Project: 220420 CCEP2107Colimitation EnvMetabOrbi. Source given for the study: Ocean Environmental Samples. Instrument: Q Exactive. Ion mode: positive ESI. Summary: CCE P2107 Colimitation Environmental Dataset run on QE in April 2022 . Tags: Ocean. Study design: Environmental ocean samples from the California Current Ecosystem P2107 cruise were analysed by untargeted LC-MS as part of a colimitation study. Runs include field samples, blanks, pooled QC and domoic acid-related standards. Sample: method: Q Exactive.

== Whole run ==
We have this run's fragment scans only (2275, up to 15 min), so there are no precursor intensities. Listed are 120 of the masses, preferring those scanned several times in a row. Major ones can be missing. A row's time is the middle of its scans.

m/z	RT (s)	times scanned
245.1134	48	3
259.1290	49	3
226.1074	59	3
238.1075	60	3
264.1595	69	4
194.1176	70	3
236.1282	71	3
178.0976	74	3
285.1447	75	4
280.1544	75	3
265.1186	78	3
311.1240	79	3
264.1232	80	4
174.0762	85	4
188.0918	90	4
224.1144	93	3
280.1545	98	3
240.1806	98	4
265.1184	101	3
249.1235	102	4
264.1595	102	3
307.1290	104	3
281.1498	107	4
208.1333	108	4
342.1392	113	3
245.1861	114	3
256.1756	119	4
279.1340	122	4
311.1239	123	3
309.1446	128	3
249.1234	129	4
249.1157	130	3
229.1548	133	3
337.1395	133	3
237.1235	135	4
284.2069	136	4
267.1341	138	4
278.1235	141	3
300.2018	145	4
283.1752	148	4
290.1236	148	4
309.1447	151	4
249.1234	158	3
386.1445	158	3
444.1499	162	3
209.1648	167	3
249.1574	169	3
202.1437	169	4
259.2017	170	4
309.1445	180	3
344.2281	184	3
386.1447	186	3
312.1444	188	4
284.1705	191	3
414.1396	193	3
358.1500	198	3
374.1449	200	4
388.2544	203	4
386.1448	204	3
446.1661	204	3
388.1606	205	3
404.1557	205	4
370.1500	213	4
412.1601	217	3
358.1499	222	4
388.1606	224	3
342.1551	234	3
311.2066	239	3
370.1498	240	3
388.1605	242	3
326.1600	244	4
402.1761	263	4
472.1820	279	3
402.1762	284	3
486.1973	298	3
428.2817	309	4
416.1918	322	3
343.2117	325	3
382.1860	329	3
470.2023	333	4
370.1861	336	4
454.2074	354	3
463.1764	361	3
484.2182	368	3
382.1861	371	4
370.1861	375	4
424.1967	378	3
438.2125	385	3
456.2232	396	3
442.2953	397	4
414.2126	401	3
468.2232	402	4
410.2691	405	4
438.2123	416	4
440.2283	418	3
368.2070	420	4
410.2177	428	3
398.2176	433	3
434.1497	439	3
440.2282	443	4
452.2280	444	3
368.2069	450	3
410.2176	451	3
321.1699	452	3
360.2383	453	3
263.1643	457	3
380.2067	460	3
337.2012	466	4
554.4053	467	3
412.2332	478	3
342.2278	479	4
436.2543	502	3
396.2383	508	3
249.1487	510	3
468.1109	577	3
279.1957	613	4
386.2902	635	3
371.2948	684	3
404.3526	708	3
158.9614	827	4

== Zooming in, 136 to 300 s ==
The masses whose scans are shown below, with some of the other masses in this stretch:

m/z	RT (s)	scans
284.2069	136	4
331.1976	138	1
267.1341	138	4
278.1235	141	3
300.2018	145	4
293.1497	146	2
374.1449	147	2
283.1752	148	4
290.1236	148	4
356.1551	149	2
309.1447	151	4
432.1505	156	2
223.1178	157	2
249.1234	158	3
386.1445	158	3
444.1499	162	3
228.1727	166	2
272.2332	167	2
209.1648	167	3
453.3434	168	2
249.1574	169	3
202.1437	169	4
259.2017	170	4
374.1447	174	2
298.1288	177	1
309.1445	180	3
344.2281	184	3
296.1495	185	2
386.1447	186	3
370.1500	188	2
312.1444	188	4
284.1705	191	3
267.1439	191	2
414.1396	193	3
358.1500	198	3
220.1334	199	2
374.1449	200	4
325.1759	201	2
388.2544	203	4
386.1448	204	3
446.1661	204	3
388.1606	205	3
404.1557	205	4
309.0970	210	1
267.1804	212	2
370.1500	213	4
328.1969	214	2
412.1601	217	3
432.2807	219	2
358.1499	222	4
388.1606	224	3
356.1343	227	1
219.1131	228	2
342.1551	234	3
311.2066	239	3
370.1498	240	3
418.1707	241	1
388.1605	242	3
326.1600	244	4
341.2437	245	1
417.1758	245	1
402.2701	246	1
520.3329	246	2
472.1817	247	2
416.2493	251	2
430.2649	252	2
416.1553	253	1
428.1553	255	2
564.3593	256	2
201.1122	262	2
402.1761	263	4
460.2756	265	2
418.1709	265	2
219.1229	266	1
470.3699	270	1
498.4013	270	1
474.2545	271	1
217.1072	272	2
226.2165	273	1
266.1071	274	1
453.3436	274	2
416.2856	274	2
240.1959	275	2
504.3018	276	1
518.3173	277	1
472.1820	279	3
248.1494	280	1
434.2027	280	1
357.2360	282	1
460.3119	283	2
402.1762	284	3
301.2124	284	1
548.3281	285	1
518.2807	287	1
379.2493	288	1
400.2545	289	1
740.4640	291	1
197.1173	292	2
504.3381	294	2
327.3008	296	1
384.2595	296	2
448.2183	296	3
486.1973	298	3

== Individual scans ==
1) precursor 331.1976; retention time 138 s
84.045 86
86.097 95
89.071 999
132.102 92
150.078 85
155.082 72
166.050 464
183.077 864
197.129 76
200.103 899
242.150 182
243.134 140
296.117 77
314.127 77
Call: C14H27N4O5+; most likely C14H26N4O5 as [M+H]+. No structure assigned. Class: Polypeptides.
Assigned peaks:
  243.134: C11H19N2O4+ (loss of C3H8N2O)
  242.150: C11H20N3O3+ (loss of C3H7NO2)
  200.103: C8H14N3O3+ (loss of C6H13NO2)
  197.129: C10H17N2O2+ (loss of C4H10N2O3)
  183.077: C8H11N2O3+ (loss of C6H16N2O2)
  166.050: C8H8NO3+
  155.082: C7H11N2O2+ (loss of C7H16N2O3)
  132.102: C6H14NO2+ (loss of C8H13N3O3)
  89.071: C3H9N2O+
  86.097: C5H12N+
  84.045: C4H6NO+

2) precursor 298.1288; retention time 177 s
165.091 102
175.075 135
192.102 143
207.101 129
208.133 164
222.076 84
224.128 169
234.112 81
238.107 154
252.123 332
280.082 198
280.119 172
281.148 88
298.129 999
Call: C14H20NO6+; most likely C14H19NO6 as [M+H]+. No structure assigned.
Assigned peaks:
  298.129: precursor
  280.119: C14H18NO5+ (loss of H2O)
  252.123: C13H18NO4+ (loss of CH2O2)
  238.107: C12H16NO4+ (loss of C2H4O2)
  234.112: C13H16NO3+ (loss of CH2O2 + H2O)
  224.128: C12H18NO3+ (loss of C2H2O3)
  222.076: C11H12NO4+ (loss of C3H8O2)
  208.133: C12H18NO2+ (loss of C2H2O4)
  207.101: C12H15O3+ (loss of C2H5NO3)
  192.102: C11H14NO2+ (loss of C3H6O4)
  175.075: C11H11O2+ (loss of C3H9NO4)
  165.091: C10H13O2+ (loss of C4H7NO4)

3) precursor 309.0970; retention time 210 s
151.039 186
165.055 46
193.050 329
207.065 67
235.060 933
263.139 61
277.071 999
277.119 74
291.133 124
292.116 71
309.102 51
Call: C15H17O7+; most likely C15H16O7 as [M+H]+. No structure assigned.
Assigned peaks:
  277.071: C14H13O6+ (loss of CH4O)
  235.060: C12H11O5+ (loss of C3H6O2)
  207.065: C11H11O4+ (loss of C4H6O3)
  193.050: C10H9O4+ (loss of C5H8O3)
  165.055: C9H9O3+ (loss of C6H8O4)
  151.039: C8H7O3+ (loss of C7H10O4)

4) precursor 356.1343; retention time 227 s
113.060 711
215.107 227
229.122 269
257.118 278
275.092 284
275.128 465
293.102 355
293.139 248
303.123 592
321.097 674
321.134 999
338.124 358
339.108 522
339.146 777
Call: Ion formula C16H22NO8+; adduct and structure open.
Assigned peaks:
  339.108: C16H19O8+ (loss of NH3)
  338.124: C16H20NO7+ (loss of H2O)
  321.097: C16H17O7+ (loss of H2O + NH3)
  293.102: C15H17O6+ (loss of CH5NO2)
  275.092: C15H15O5+
  229.122: C15H17O2+ (loss of CH5NO6)
  215.107: C14H15O2+ (loss of C2H7NO6)
  113.060: C6H9O2+

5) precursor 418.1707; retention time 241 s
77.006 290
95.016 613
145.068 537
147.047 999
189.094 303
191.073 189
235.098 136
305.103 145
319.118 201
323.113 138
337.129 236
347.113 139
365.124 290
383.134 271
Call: Ion formula C18H28NO10+; adduct and structure open. A better scan would help confirm this. Some main peaks are unassigned, so the spectrum may be mixed.

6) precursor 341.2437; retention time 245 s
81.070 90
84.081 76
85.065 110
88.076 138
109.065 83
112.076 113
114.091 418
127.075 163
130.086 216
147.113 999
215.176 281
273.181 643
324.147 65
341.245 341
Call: C18H33N2O4+; most likely C18H32N2O4 as [M+H]+. No structure assigned.
Assigned peaks:
  341.245: precursor
  273.181: C13H25N2O4+ (loss of C5H8)
  215.176: C11H23N2O2+ (loss of C7H10O2)
  147.113: C6H15N2O2+ (loss of C12H18O2)
  130.086: C6H12NO2+
  127.075: C7H11O2+
  114.091: C6H12NO+
  112.076: C6H10NO+
  109.065: C7H9O+
  88.076: C4H10NO+
  85.065: C5H9O+
  84.081: C5H10N+
  81.070: C6H9+

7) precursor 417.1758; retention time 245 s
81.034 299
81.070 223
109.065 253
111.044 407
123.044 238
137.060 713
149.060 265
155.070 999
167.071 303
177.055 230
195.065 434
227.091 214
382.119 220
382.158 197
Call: Small ions: 167.071 C9H11O3+, 155.070 C8H11O3+, 137.060 C8H9O2+, 123.044 C7H7O2+, 111.044 C6H7O2+, 109.065 C7H9O+, 81.070 C6H9+, 81.034 C5H5O+.

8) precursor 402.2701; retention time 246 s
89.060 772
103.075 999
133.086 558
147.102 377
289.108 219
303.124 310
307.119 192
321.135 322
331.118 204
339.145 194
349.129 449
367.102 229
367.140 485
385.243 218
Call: Tentatively COCCOCCOCCOCCOCCOCCOCCOCCO or a related isomer (C17H36O9, [M+NH4]+). Some main peaks are unassigned, so the spectrum may be mixed.

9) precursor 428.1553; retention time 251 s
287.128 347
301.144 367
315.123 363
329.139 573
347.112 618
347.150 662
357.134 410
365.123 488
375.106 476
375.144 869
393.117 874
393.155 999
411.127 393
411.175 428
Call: C19H26NO10+; most likely C19H22O10 as [M+NH4]+. No structure assigned.
Assigned peaks:
  393.117: C19H21O9+ (loss of H2O + NH3)
  365.123: C18H21O8+ (loss of CH5NO2)
  347.112: C18H19O7+
  315.123: C18H19O5+
  301.144: C18H21O4+ (loss of CH5NO6)
  287.128: C17H19O4+ (loss of C2H7NO6)

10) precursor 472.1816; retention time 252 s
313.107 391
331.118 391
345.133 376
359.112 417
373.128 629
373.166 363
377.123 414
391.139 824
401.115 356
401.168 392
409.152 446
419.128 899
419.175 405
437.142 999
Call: Ion formula C21H30NO11+; adduct and structure open.
Assigned peaks:
  401.168: C18H27NO9+•
  391.139: C20H23O8+
  377.123: C19H21O8+
  373.128: C20H21O7+
  359.112: C19H19O7+
  345.133: C19H21O6+
  331.118: C18H19O6+
  313.107: C18H17O5+

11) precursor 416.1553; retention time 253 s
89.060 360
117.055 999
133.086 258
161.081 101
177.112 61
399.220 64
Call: C18H26NO10+; most likely C18H22O10 as [M+NH4]+. No structure assigned.
Assigned peaks:
  177.112: C8H17O4+
  161.081: C7H13O4+
  133.086: C6H13O3+
  117.055: C5H9O3+
  89.060: C4H9O2+

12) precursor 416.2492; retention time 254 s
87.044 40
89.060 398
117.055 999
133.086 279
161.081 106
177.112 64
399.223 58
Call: Tentatively COC(=O)COCCOCCOCCOCCOCCOCCOCCO or a related isomer (C17H34O10, [M+NH4]+). Class: Carboxylic acids and derivatives.
Assigned peaks:
  399.223: C17H35O10+ (loss of NH3)
  177.112: C8H17O4+
  161.081: C7H13O4+
  133.086: C6H13O3+
  117.055: C5H9O3+
  89.060: C4H9O2+
  87.044: C4H7O2+
Chance of each structure for C17H34O10 [M+NH4]+:
  COC(=O)COCCOCCOCCOCCOCCOCCOCCO (0.38)
  other (0.62)

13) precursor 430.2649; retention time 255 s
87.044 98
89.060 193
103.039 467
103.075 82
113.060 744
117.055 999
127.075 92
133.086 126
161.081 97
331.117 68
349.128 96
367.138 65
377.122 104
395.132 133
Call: C18H40NO10+; most likely C18H36O10 as [M+NH4]+. No structure assigned.
Assigned peaks:
  161.081: C7H13O4+
  133.086: C6H13O3+
  127.075: C7H11O2+
  117.055: C5H9O3+
  113.060: C6H9O2+
  103.075: C5H11O2+
  103.039: C4H7O3+
  89.060: C4H9O2+
  87.044: C4H7O2+

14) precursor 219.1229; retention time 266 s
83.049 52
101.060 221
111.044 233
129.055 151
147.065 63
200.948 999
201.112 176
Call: C10H19O5+; most likely C10H18O5 as [M+H]+. No structure assigned. Some main peaks are unassigned, so the spectrum may be mixed.

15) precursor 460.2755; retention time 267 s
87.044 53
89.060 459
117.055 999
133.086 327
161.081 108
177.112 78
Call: [M+NH4]+ of C19H38O11, probably COC(=O)COCCOCCOCCOCCOCCOCCOCCOCCO. Class: Carboxylic acids and derivatives.
Assigned peaks:
  177.112: C8H17O4+ from *CCOCCOCCOCCO
  161.081: C7H13O4+
  133.086: C6H13O3+ from *CCOCCOCCO
  117.055: C5H9O3+
  89.060: C4H9O2+ from *CCOCCO
  87.044: C4H7O2+
Chance of each structure for C19H38O11 [M+NH4]+:
  COC(=O)COCCOCCOCCOCCOCCOCCOCCOCCO (0.74)
  O=C(O)CCOCCOCCOCCOCCOCCOCCOCCOCCO (0.05)
  other (0.21)

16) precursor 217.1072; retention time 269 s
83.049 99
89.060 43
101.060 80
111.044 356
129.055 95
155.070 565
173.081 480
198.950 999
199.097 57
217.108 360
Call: Ion formula probably C10H17O5+.
Assigned peaks:
  217.108: precursor
  199.097: C10H15O4+ (loss of H2O)
  173.081: C8H13O4+ (loss of C2H4O)
  155.070: C8H11O3+ (loss of C2H6O2)
  129.055: C6H9O3+ (loss of C4H8O2)
  111.044: C6H7O2+ (loss of C4H10O3)
  101.060: C5H9O2+ (loss of C5H8O3)
  89.060: C4H9O2+ (loss of C6H8O3)
  83.049: C5H7O+ (loss of C5H10O4)

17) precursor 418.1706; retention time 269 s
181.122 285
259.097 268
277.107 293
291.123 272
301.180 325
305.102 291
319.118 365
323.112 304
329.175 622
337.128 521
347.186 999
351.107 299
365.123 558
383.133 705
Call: C18H28NO10+; most likely C18H24O10 as [M+NH4]+. No structure assigned.
Assigned peaks:
  383.133: C18H23O9+ (loss of H2O + NH3)
  365.123: C18H21O8+ (loss of 2 H2O + NH3)
  351.107: C17H19O8+
  337.128: C17H21O7+
  323.112: C16H19O7+
  319.118: C17H19O6+
  305.102: C16H17O6+
  291.123: C16H19O5+
  277.107: C15H17O5+
  259.097: C15H15O4+
  181.122: C11H17O2+

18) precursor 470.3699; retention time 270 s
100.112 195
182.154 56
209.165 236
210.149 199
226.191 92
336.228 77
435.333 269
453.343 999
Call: Tentatively O=C1CCCCC(=O)NCCCCCCNC(=O)CCCCC(=O)NCCCCCCN1 (C24H44N4O4, [M+NH4]+). Class: Lactams.
Assigned peaks:
  453.343: C24H45N4O4+ (loss of NH3)
  435.333: C24H43N4O3+ (loss of H2O + NH3)
  226.191: C12H24N3O+
  210.149: C12H20NO2+
  209.165: C12H21N2O+
  182.154: C11H20NO+
  100.112: C6H14N+
Chance of each structure for C24H44N4O4 [M+NH4]+:
  O=C1CCCCC(=O)NCCCCCCNC(=O)CCCCC(=O)NCCCCCCN1 (0.68)
  other (0.32)

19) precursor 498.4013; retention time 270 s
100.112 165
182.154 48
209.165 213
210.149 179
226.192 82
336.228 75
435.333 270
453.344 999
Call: Ion formula probably C25H56NO8+. This spectrum alone may not be enough to confirm it.
Assigned peaks:
  453.344: C23H49O8+ (loss of C2H7N)
  435.333: C23H47O7+
  210.149: C12H20NO2+
  182.154: C11H20NO+
Chance of each structure for C25H52O8 [M+NH4]+:
  CCCCCCCCCCCOCCOCCOCCOCCOCCOCCOCCO (0.35)
  other (0.65)

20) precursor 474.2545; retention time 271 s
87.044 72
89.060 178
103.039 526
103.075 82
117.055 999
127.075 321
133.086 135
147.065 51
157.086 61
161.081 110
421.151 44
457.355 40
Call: Tentatively COC(=O)COCCOCCOCCOCCOCCOCCOCCOCC(=O)O or a related isomer (C19H36O12, [M+NH4]+). Class: Carboxylic acids and derivatives.
Assigned peaks:
  161.081: C7H13O4+
  157.086: C8H13O3+
  147.065: C6H11O4+
  133.086: C6H13O3+
  127.075: C7H11O2+
  117.055: C5H9O3+
  103.075: C5H11O2+
  103.039: C4H7O3+
  89.060: C4H9O2+
  87.044: C4H7O2+
Chance of each structure for C19H36O12 [M+NH4]+:
  COC(=O)COCCOCCOCCOCCOCCOCCOCCOCC(=O)O (0.21)
  other (0.79)

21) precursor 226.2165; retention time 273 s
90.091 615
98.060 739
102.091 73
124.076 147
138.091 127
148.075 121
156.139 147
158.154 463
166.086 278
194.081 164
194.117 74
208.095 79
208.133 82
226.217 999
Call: Ion formula C14H28NO+; adduct and structure open. A better scan would help confirm this.
Assigned peaks:
  226.217: precursor
  158.154: C9H20NO+ (loss of C5H8)
  156.139: C9H18NO+ (loss of C5H10)
  102.091: C5H12NO+ (loss of C9H16)
  98.060: C5H8NO+ (loss of C9H20)
  90.091: C4H12NO+ (loss of C10H16)

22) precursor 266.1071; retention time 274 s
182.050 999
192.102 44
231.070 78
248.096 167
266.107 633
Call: [M+H]+ of C11H15N5OS, probably CSc1nc(NCC=C(C)CO)c2[nH]cnc2n1. Class: Imidazopyrimidines.
Assigned peaks:
  266.107: precursor
  248.096: C11H14N5S+ (loss of H2O)
  231.070: C11H11N4S+ (loss of H2O + NH3)
  182.050: C6H8N5S+ from *Nc1nc(SC)nc2nc[nH]c12
Chance of each structure for C11H15N5OS [M+H]+:
  CSc1nc(NCC=C(C)CO)c2[nH]cnc2n1 (0.80)
  other (0.20)

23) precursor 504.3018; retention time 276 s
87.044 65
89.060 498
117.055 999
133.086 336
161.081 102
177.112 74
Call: [M+NH4]+ of C21H42O12, probably COC(=O)COCCOCCOCCOCCOCCOCCOCCOCCOCCO. Class: Carboxylic acids and derivatives.
Assigned peaks:
  177.112: C8H17O4+ from *CCOCCOCCOCCO
  161.081: C7H13O4+
  133.086: C6H13O3+ from *CCOCCOCCO
  117.055: C5H9O3+
  89.060: C4H9O2+ from *CCOCCO
  87.044: C4H7O2+
Chance of each structure for C21H42O12 [M+NH4]+:
  COC(=O)COCCOCCOCCOCCOCCOCCOCCOCCOCCO (0.78)
  other (0.22)

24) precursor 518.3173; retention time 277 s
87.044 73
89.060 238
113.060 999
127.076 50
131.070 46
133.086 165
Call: C22H48NO12+; most likely C22H44O12 as [M+NH4]+. No structure assigned.
Assigned peaks:
  133.086: C6H13O3+
  131.070: C6H11O3+
  127.076: C7H11O2+
  113.060: C6H9O2+
  89.060: C4H9O2+
  87.044: C4H7O2+

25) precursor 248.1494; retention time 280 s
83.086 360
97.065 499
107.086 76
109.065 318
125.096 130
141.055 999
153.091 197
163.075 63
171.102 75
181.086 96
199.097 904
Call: C11H22NO5+; most likely C11H18O5 as [M+NH4]+. No structure assigned.
Assigned peaks:
  199.097: C10H15O4+
  181.086: C10H13O3+
  171.102: C9H15O3+ (loss of C2H7NO2)
  163.075: C10H11O2+
  153.091: C9H13O2+
  125.096: C8H13O+ (loss of C3H9NO4)
  109.065: C7H9O+
  107.086: C8H11+
  97.065: C6H9O+ (loss of C5H13NO4)
  83.086: C6H11+ (loss of C5H11NO5)

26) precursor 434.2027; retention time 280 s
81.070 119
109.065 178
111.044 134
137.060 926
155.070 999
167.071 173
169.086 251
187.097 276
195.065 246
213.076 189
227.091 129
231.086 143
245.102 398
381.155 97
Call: C19H32NO10+; most likely C19H28O10 as [M+NH4]+. No structure assigned.
Assigned peaks:
  381.155: C19H25O8+ (loss of 2 H2O + NH3)
  245.102: C11H17O6+ (loss of C8H15NO4)
  231.086: C10H15O6+
  227.091: C11H15O5+
  213.076: C10H13O5+
  195.065: C10H11O4+
  187.097: C9H15O4+
  169.086: C9H13O3+
  167.071: C9H11O3+
  155.070: C8H11O3+
  137.060: C8H9O2+
  111.044: C6H7O2+
  109.065: C7H9O+
  81.070: C6H9+

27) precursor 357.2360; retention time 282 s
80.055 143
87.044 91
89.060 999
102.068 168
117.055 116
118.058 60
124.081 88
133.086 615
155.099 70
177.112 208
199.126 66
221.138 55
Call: Small ions: 133.086 C6H13O3+, 117.055 C5H9O3+, 89.060 C4H9O2+, 87.044 C4H7O2+.

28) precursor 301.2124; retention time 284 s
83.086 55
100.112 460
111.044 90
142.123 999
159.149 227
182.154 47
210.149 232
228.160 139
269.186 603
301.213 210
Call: C15H29N2O4+; most likely C15H28N2O4 as [M+H]+. No structure assigned. Class: Fatty Acyls.
Assigned peaks:
  301.213: precursor
  269.186: C14H25N2O3+ (loss of CH4O)
  228.160: C12H22NO3+ (loss of C3H7NO)
  210.149: C12H20NO2+ (loss of C3H9NO2)
  182.154: C11H20NO+ (loss of C4H9NO3)
  159.149: C8H19N2O+ (loss of C7H10O3)
  142.123: C8H16NO+ (loss of C7H13NO3)
  111.044: C6H7O2+ (loss of C9H22N2O2)
  100.112: C6H14N+
  83.086: C6H11+
Chance of each structure for C15H28N2O4 [M+H]+:
  CC(=O)NCCCCCCNC(=O)CCCCCC(=O)O (in silico) (0.06)
  COC(=O)CCCCC(=O)NCCCCCCNC(C)=O (in silico) (0.06)
  other (0.88)

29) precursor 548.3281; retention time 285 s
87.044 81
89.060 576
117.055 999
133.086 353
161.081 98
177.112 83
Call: [M+NH4]+ of C23H46O13, probably COC(=O)COCCOCCOCCOCCOCCOCCOCCOCCOCCOCCO. Class: Carboxylic acids and derivatives.
Assigned peaks:
  177.112: C8H17O4+ from *CCOCCOCCOCCO
  161.081: C7H13O4+
  133.086: C6H13O3+ from *CCOCCOCCO
  117.055: C5H9O3+
  89.060: C4H9O2+ from *CCOCCO
  87.044: C4H7O2+
Chance of each structure for C23H46O13 [M+NH4]+:
  COC(=O)COCCOCCOCCOCCOCCOCCOCCOCCOCCOCCO (0.73)
  O=C(O)CCOCCOCCOCCOCCOCCOCCOCCOCCOCCOCCO (0.04)
  other (0.23)

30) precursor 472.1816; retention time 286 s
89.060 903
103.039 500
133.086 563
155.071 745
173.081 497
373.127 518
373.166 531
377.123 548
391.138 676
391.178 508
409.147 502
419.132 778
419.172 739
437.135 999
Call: C21H30NO11+; most likely C21H26O11 as [M+NH4]+. No structure assigned.
Assigned peaks:
  391.138: C20H23O8+
  377.123: C19H21O8+
  173.081: C8H13O4+
  155.071: C8H11O3+
  133.086: C6H13O3+
  103.039: C4H7O3+
  89.060: C4H9O2+

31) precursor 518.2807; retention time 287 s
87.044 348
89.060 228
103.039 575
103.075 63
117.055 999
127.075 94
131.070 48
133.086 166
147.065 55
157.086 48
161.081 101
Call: Tentatively COC(=O)COCCOCCOCCOCCOCCOCCOCCOCCOCC(=O)O (C21H40O13, [M+NH4]+). Class: Carboxylic acids and derivatives.
Assigned peaks:
  161.081: C7H13O4+
  157.086: C8H13O3+
  147.065: C6H11O4+
  133.086: C6H13O3+
  131.070: C6H11O3+
  127.075: C7H11O2+
  117.055: C5H9O3+
  103.075: C5H11O2+
  103.039: C4H7O3+
  89.060: C4H9O2+
  87.044: C4H7O2+
Chance of each structure for C21H40O13 [M+NH4]+:
  COC(=O)COCCOCCOCCOCCOCCOCCOCCOCCOCC(=O)O (0.65)
  other (0.35)

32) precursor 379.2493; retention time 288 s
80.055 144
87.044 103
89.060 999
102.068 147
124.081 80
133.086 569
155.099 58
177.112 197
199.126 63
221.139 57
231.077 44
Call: Ion formula probably C22H35O5+.
Assigned peaks:
  87.044: C4H7O2+

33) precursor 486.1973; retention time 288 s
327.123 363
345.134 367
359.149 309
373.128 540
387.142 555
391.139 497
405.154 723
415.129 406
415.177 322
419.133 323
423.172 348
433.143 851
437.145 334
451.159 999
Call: Ion formula C22H32NO11+; adduct and structure open.
Assigned peaks:
  437.145: C21H25O10+
  419.133: C21H23O9+
  405.154: C21H25O8+
  391.139: C20H23O8+
  373.128: C20H21O7+
  359.149: C20H23O6+
  345.134: C19H21O6+
  327.123: C19H19O5+

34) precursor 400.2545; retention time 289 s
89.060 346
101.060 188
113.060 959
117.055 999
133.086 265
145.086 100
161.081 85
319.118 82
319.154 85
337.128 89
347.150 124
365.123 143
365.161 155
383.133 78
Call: Tentatively CCOC(=O)CCOCCOCCOCCOCCOCCOCCO or a related isomer (C17H34O9, [M+NH4]+).
Assigned peaks:
  161.081: C7H13O4+
  145.086: C7H13O3+
  133.086: C6H13O3+
  117.055: C5H9O3+
  113.060: C6H9O2+
  101.060: C5H9O2+
  89.060: C4H9O2+
Chance of each structure for C17H34O9 [M+NH4]+:
  CCOC(=O)CCOCCOCCOCCOCCOCCOCCO (0.27)
  COCCOCCOCCOCCOCCOCCOCCC(=O)OC (0.03)
  other (0.70)

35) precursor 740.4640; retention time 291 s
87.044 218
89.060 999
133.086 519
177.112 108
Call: [M+NH4]+ of C32H66O17, probably HO-PEG16-OH, OCCOCCOCCOCCOCCOCCOCCOCCOCCOCCOCCOCCOCCOCCOCCOCCO. Class: Organooxygen compounds.
Assigned peaks:
  177.112: C8H17O4+ from *CCOCCOCCOCCO
  133.086: C6H13O3+ from *CCOCCOCCO
  89.060: C4H9O2+ from *CCOCCO
  87.044: C4H7O2+
Chance of each structure for C32H66O17 [M+NH4]+:
  HO-PEG16-OH, OCCOCCOCCOCCOCCOCCOCCOCCOCCOCCOCCOCCOCCOCCOCCOCCO (0.81)
  other (0.19)

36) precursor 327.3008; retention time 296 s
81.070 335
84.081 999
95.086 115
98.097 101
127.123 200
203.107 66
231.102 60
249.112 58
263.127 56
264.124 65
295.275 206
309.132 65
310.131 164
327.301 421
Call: C19H39N2O2+; most likely C19H38N2O2 as [M+H]+. No structure assigned.
Assigned peaks:
  327.301: precursor
  295.275: C18H35N2O+ (loss of CH4O)
  127.123: C7H15N2+
  98.097: C6H12N+
  95.086: C7H11+
  84.081: C5H10N+
  81.070: C6H9+

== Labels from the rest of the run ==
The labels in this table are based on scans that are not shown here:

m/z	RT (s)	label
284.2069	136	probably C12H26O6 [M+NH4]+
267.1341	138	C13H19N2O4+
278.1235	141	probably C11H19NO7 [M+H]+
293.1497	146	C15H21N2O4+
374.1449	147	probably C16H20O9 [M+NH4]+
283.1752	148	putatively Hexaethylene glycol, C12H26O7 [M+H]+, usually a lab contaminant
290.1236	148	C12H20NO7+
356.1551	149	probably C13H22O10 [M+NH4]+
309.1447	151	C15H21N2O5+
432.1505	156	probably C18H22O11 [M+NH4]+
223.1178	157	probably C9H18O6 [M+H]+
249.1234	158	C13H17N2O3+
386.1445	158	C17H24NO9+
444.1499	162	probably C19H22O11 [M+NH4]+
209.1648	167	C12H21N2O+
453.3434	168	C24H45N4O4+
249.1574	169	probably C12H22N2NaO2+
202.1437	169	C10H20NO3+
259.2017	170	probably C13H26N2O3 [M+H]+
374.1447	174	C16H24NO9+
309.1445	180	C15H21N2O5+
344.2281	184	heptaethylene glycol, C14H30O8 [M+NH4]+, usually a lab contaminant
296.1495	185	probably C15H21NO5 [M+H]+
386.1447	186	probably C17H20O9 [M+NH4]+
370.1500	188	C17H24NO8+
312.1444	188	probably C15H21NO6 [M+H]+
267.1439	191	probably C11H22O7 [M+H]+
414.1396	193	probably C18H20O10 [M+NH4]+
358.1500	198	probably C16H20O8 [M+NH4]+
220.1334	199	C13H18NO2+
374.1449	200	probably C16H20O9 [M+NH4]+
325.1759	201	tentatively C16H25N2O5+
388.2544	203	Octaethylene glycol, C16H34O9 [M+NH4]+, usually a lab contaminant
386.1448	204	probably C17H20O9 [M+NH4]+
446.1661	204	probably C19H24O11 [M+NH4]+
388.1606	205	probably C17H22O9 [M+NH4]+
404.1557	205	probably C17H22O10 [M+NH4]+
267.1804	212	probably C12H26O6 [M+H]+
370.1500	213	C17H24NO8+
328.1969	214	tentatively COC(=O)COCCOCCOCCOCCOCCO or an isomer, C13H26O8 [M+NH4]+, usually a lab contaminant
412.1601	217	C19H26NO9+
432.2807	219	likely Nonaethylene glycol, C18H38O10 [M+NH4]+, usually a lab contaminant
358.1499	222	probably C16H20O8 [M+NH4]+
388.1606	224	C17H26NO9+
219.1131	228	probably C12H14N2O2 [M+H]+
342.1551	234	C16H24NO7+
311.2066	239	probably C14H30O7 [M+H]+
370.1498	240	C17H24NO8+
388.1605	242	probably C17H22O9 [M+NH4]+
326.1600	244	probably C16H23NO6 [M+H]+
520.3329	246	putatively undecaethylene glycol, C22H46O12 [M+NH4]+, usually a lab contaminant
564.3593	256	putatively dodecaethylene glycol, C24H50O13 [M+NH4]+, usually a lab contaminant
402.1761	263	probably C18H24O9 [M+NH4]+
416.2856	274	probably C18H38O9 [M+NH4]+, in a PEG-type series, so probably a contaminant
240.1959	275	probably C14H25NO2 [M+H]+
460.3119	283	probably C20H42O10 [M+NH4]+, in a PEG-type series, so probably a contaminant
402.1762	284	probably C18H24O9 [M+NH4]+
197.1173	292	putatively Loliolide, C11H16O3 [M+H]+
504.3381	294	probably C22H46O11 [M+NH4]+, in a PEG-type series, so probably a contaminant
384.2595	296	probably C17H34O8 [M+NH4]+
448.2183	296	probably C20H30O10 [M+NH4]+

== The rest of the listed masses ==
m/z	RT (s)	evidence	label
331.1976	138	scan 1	probably C14H26N4O5 [M+H]+
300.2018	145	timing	probably [M+NH4]+ of the molecule that gives 283.1752 (putatively Hexaethylene glycol), usually a lab contaminant
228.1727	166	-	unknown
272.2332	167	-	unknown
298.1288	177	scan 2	probably C14H19NO6 [M+H]+
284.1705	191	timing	probably [M+NH4]+ of the molecule that gives 267.1439 (C11H22O7)
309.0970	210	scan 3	probably C15H16O7 [M+H]+
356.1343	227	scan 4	C16H22NO8+
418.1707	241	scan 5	probably C18H28NO10+ (the spectrum may be mixed)
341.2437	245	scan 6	probably C18H32N2O4 [M+H]+
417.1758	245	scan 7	unknown
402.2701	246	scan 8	tentatively COCCOCCOCCOCCOCCOCCOCCOCCO or an isomer, C17H36O9 [M+NH4]+ (the spectrum may be mixed), usually a lab contaminant
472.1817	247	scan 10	C21H30NO11+
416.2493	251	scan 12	tentatively COC(=O)COCCOCCOCCOCCOCCOCCOCCO or an isomer, C17H34O10 [M+NH4]+, usually a lab contaminant
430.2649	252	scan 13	probably C18H36O10 [M+NH4]+
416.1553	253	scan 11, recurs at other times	probably C18H22O10 [M+NH4]+ (perhaps background, or a peak's tail)
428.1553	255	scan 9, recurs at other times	probably C19H22O10 [M+NH4]+ (perhaps background, or a peak's tail)
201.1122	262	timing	probably [M+H-H2O]+ of the molecule that gives 219.1229 (C10H18O5)
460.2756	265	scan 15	likely COC(=O)COCCOCCOCCOCCOCCOCCOCCOCCO, C19H38O11 [M+NH4]+, usually a lab contaminant
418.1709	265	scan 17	probably C18H24O10 [M+NH4]+
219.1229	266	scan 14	probably C10H18O5 [M+H]+ (the spectrum may be mixed)
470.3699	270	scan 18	tentatively O=C1CCCCC(=O)NCCCCCCNC(=O)CCCCC(=O)NCCCCCCN1, C24H44N4O4 [M+NH4]+, usually a lab contaminant
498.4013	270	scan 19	tentatively C25H56NO8+
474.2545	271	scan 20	tentatively COC(=O)COCCOCCOCCOCCOCCOCCOCCOCC(=O)O or an isomer, C19H36O12 [M+NH4]+, usually a lab contaminant
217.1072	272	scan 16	tentatively C10H17O5+
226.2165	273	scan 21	probably C14H28NO+
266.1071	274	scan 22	likely CSc1nc(NCC=C(C)CO)c2[nH]cnc2n1, C11H15N5OS [M+H]+
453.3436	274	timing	probably [M+H]+ of the molecule that gives 470.3699 (tentatively O=C1CCCCC(=O)NCCCCCCNC(=O)CCCCC(=O)NCCCCCCN1), usually a lab contaminant
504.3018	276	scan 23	likely COC(=O)COCCOCCOCCOCCOCCOCCOCCOCCOCCO, C21H42O12 [M+NH4]+, usually a lab contaminant
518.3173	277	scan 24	probably C22H44O12 [M+NH4]+
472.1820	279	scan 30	probably C21H26O11 [M+NH4]+
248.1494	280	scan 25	probably C11H18O5 [M+NH4]+
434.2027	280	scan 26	probably C19H28O10 [M+NH4]+
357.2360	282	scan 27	unknown
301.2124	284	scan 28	probably C15H28N2O4 [M+H]+
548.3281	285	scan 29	likely COC(=O)COCCOCCOCCOCCOCCOCCOCCOCCOCCOCCO, C23H46O13 [M+NH4]+, usually a lab contaminant
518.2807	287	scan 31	tentatively COC(=O)COCCOCCOCCOCCOCCOCCOCCOCCOCC(=O)O, C21H40O13 [M+NH4]+, usually a lab contaminant
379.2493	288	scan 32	tentatively C22H35O5+
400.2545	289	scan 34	tentatively CCOC(=O)CCOCCOCCOCCOCCOCCOCCO or an isomer, C17H34O9 [M+NH4]+, usually a lab contaminant
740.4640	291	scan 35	likely HO-PEG16-OH, C32H66O17 [M+NH4]+, usually a lab contaminant
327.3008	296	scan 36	probably C19H38N2O2 [M+H]+
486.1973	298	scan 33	C22H32NO11+

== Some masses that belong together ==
- At 148 s, 2 masses probably come from one molecule, putatively Hexaethylene glycol (C12H26O7), usually a lab contaminant: 283.1752 [M+H]+ and 300.2018 [M+NH4]+.
- At 191 s, 2 masses probably come from one molecule, C11H22O7: 267.1439 [M+H]+ and 284.1705 [M+NH4]+.
- At 266 s, 2 masses probably come from one molecule, C10H18O5: 219.1229 [M+H]+ and 201.1122 [M+H-H2O]+.
- At 270 s, 2 masses probably come from one molecule, tentatively O=C1CCCCC(=O)NCCCCCCNC(=O)CCCCC(=O)NCCCCCCN1 (C24H44N4O4), usually a lab contaminant: 470.3699 [M+NH4]+ and 453.3436 [M+H]+.